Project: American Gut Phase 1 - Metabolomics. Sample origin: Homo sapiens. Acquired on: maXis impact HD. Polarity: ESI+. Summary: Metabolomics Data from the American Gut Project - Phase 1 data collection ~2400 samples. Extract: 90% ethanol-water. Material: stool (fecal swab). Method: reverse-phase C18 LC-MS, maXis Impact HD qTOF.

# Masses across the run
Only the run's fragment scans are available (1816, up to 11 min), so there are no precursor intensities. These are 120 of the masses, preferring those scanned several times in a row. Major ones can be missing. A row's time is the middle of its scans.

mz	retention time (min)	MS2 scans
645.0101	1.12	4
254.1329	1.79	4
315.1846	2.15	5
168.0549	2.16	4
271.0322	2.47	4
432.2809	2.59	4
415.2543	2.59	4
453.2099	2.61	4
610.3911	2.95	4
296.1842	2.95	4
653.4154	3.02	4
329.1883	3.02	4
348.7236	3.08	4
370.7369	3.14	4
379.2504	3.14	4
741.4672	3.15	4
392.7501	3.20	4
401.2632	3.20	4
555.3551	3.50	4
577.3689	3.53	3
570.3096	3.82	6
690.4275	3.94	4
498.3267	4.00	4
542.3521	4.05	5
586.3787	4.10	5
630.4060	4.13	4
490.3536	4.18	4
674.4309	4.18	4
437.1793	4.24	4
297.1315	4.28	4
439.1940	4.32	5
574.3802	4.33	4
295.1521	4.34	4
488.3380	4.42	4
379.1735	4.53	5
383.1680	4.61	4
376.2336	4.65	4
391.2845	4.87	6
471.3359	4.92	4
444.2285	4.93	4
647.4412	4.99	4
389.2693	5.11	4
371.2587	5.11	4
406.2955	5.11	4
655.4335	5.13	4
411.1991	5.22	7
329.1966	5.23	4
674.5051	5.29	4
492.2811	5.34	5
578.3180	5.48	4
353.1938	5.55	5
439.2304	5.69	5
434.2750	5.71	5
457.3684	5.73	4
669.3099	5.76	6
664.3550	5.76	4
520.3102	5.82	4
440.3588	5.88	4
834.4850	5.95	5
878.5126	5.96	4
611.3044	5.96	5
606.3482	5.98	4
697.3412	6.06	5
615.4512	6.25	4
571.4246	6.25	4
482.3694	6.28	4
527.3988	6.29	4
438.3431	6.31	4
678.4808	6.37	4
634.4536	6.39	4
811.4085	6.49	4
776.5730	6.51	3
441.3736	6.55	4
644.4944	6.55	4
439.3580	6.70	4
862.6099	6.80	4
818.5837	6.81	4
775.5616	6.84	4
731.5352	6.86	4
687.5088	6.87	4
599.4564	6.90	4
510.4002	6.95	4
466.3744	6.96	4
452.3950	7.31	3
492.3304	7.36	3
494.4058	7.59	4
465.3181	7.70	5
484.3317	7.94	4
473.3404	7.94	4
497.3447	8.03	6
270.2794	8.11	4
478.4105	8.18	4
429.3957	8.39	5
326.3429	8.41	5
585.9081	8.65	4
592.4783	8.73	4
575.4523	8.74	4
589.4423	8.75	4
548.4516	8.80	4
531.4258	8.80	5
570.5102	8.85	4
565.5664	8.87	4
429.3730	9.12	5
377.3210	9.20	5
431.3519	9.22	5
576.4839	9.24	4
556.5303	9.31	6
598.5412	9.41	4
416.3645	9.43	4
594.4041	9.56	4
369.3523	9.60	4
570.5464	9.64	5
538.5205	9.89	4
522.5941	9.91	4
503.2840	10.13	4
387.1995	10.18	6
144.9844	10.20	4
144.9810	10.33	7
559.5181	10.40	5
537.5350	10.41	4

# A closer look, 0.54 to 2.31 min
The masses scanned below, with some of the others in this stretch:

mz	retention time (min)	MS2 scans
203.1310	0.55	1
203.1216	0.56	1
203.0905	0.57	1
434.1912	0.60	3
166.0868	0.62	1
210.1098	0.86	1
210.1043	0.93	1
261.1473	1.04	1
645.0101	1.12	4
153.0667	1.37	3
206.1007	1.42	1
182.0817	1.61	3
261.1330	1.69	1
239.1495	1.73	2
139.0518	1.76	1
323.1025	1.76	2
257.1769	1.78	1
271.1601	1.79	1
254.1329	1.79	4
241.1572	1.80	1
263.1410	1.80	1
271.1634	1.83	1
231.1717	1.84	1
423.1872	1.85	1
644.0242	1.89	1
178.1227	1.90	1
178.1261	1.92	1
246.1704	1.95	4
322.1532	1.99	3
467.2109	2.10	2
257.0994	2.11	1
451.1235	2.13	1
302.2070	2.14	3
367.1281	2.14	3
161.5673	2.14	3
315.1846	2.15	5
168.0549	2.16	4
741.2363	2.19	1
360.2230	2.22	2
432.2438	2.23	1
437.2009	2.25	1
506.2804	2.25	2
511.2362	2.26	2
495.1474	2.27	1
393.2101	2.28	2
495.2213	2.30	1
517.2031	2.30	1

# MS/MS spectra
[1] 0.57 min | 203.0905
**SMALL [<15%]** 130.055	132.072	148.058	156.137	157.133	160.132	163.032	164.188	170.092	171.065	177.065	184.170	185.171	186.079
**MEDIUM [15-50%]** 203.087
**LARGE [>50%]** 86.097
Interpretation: Losses from the precursor: CH4O to 171.065.

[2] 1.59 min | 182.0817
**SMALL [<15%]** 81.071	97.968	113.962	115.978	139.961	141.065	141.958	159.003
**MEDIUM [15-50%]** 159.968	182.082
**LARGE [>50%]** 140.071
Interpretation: C9H12NO3+; most likely C9H11NO3 as [M+H]+. No structure assigned.
Peak formulas, by exact mass: m/z 81.071 C6H9+ (loss of C3H3NO3) | m/z 140.071 C7H10NO2+ (loss of C2H2O) | m/z 182.082 C9H12NO3+ (precursor)

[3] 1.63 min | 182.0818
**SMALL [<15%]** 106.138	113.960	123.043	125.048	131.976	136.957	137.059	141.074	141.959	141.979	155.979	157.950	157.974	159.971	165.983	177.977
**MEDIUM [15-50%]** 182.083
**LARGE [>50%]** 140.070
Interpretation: C9H12NO3+; most likely C9H11NO3 as [M+H]+. No structure assigned. A better scan would help confirm this.
Peak formulas, by exact mass: m/z 140.070 C7H10NO2+ (loss of C2H2O)

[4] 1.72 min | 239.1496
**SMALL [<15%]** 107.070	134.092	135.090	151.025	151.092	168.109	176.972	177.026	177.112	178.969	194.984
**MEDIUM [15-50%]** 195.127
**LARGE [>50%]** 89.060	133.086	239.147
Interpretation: [M+H]+ of C10H22O6, probably pentaethylene glycol, OCCOCCOCCOCCOCCO. Class: Organooxygen compounds. A better scan would help confirm this.
Structure candidates for C10H22O6 [M+H]+, most likely first: pentaethylene glycol, OCCOCCOCCOCCOCCO: 0.86 | other: 0.14
Peak formulas, by exact mass: m/z 89.060 C4H9O2+ from *CCOCCO | m/z 107.070 C4H11O3+ from *OCCOCCO | m/z 239.147 C10H23O6+ (precursor)

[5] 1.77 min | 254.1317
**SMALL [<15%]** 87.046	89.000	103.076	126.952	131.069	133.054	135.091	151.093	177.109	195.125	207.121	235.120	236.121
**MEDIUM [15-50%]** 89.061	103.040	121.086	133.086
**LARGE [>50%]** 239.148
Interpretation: No annotation.

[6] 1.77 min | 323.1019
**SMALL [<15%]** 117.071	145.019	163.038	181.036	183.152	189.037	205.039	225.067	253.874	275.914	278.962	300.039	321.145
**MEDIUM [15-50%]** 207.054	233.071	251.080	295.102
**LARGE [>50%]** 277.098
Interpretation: Tentative composition C18H15N2O4+. A better scan would help confirm this.
Peak formulas, by exact mass: m/z 163.038 C9H7O3+ (loss of C9H8N2O) | m/z 207.054 C13H7N2O+ (loss of C5H8O3) | m/z 233.071 C15H9N2O+ (loss of C3H6O3) | m/z 251.080 C15H11N2O2+ (loss of C3H4O2) | m/z 277.098 C17H13N2O2+ (loss of CH2O2)

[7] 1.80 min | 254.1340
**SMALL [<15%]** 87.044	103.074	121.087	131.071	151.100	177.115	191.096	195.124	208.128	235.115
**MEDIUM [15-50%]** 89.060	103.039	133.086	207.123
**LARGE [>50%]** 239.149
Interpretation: By mass alone: 103.039 C4H7O3+, 89.060 C4H9O2+.

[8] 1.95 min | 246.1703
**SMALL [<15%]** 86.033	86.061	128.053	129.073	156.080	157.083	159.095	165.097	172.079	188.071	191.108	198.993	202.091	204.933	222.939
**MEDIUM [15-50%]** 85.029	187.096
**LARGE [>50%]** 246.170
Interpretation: The ion is C12H24NO4+.

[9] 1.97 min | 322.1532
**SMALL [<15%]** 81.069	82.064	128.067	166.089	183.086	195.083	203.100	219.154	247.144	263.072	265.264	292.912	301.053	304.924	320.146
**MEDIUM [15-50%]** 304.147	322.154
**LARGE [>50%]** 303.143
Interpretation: Tentative composition C19H20N3O2+. A better scan would help confirm this.

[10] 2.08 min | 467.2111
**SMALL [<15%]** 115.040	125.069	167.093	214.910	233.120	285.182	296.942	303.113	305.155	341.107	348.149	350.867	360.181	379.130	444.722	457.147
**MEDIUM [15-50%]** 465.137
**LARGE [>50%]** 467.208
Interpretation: Tentative composition C18H36NaO12+. Another ion of the same compound would help confirm this.

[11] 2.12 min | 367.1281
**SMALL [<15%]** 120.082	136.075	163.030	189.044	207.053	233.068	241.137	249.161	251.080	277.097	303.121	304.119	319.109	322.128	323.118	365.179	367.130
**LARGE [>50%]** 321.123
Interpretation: Tentative composition C18H18F3N2O3+. A better scan would help confirm this.

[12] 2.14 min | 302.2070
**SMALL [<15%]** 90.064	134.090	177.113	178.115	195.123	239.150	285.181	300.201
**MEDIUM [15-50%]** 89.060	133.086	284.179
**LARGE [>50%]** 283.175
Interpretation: Reads as magnesium adduct ion (MgC16H31O2Na+).

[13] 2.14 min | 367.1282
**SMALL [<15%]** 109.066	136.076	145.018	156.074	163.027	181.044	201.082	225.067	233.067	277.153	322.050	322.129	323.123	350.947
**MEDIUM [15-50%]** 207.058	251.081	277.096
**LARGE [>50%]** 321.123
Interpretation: Tentative composition C18H18F3N2O3+. A better scan would help confirm this.

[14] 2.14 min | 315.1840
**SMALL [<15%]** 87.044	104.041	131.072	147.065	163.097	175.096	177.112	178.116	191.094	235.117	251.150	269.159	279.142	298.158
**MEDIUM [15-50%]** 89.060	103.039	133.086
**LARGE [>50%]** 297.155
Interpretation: Reads as magnesium adduct ion (MgC15H31O3S+).

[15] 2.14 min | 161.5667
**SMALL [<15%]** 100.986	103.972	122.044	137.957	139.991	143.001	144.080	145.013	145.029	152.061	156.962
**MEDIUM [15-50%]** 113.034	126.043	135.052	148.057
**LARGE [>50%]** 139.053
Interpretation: Unassigned.

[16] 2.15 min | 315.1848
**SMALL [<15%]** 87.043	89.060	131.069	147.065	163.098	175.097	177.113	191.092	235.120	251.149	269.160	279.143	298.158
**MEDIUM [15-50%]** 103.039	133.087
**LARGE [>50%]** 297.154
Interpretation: Reads as magnesium adduct ion (MgC15H31O3S+).

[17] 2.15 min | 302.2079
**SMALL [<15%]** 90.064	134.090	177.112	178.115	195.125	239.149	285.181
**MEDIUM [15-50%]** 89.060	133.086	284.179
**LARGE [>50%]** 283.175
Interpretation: Reads as magnesium adduct ion (MgC16H31O2Na+).

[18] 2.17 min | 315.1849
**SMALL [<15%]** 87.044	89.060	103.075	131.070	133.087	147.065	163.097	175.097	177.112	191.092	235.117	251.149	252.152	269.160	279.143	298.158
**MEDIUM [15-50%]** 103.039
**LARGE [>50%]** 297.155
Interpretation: Reads as magnesium adduct ion (MgC15H31O3S+).

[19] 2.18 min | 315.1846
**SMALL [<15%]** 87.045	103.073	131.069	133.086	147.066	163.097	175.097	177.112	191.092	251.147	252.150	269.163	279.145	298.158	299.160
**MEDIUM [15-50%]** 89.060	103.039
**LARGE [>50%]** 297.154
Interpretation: Reads as magnesium adduct ion (MgC15H31O3S+).

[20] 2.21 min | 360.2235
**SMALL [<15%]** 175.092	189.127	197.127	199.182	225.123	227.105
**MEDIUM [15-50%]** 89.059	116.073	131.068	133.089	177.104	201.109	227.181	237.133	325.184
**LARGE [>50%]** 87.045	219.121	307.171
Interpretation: By mass alone: 89.059 C4H9O2+, 87.045 C4H7O2+.

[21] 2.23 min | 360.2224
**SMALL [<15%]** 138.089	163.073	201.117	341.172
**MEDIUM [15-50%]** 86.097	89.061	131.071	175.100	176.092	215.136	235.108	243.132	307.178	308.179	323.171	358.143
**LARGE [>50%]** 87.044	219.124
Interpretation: By mass alone: 131.071 C6H11O3+, 87.044 C4H7O2+, 86.097 C5H12N+.

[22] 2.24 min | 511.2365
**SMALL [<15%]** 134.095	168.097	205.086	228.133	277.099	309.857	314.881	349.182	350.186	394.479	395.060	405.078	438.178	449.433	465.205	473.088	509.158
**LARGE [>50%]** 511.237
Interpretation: Tentative composition C20H40NaO13+. Another ion of the same compound would help confirm this.

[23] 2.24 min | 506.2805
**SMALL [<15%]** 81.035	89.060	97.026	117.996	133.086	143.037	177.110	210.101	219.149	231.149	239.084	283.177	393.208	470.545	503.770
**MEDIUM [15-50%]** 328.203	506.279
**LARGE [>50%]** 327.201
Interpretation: By mass alone: 89.060 C4H9O2+.

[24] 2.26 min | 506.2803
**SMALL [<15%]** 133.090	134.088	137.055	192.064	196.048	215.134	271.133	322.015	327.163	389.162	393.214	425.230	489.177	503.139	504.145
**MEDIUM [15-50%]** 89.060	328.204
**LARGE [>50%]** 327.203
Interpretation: The ion is C20H44NO13+. Class: Organooxygen compounds. A better scan would help confirm this.
Peak formulas, by exact mass: m/z 89.060 C4H9O2+ | m/z 192.064 C10H10NO3+ | m/z 271.133 C17H19O3+ | m/z 327.163 C13H27O9+ (loss of C7H17NO4) | m/z 327.203 C17H29NO5+•

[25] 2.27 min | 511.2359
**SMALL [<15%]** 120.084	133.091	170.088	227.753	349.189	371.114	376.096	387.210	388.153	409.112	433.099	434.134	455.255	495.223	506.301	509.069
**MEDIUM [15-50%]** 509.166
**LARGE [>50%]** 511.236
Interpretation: Tentative composition C20H40NaO13+. Another ion of the same compound would help confirm this.

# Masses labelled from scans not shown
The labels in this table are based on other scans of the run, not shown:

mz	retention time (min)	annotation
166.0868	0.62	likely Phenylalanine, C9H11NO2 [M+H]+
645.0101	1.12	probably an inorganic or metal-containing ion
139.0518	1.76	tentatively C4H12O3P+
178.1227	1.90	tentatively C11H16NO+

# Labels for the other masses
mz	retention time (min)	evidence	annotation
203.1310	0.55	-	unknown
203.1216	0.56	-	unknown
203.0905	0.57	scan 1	unknown
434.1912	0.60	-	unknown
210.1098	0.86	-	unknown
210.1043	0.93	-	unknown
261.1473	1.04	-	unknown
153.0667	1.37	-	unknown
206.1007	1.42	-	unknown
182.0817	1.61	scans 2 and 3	probably C9H11NO3 [M+H]+
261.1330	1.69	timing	probably [M+Na]+ of the molecule that gives 239.1495 (likely pentaethylene glycol), usually a lab contaminant
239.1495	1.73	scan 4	likely pentaethylene glycol, C10H22O6 [M+H]+, usually a lab contaminant
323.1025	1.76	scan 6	tentatively C18H15N2O4+
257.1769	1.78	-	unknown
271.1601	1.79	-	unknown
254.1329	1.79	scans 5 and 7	unknown
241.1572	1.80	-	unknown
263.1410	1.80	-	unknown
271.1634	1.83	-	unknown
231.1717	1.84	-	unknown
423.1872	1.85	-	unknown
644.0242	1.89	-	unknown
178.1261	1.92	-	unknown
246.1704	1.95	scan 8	probably C12H24NO4+
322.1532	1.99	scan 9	tentatively C19H20N3O2+
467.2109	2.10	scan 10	tentatively C18H36NaO12+
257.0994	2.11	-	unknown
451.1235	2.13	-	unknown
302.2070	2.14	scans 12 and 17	probably a magnesium adduct ion
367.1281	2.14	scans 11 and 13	tentatively C18H18F3N2O3+
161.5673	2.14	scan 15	unknown
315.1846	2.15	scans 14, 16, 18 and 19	probably a magnesium adduct ion
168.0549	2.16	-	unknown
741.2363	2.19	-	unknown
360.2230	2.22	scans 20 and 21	unknown
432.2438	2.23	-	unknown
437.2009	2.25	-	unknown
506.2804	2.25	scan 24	probably C20H44NO13+
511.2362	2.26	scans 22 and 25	tentatively C20H40NaO13+
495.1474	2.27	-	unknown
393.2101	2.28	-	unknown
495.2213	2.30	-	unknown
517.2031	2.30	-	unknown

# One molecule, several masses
- At 1.73 min, 2 masses probably come from one molecule, likely pentaethylene glycol (C10H22O6), usually a lab contaminant: 239.1495 [M+H]+ and 261.1330 [M+Na]+.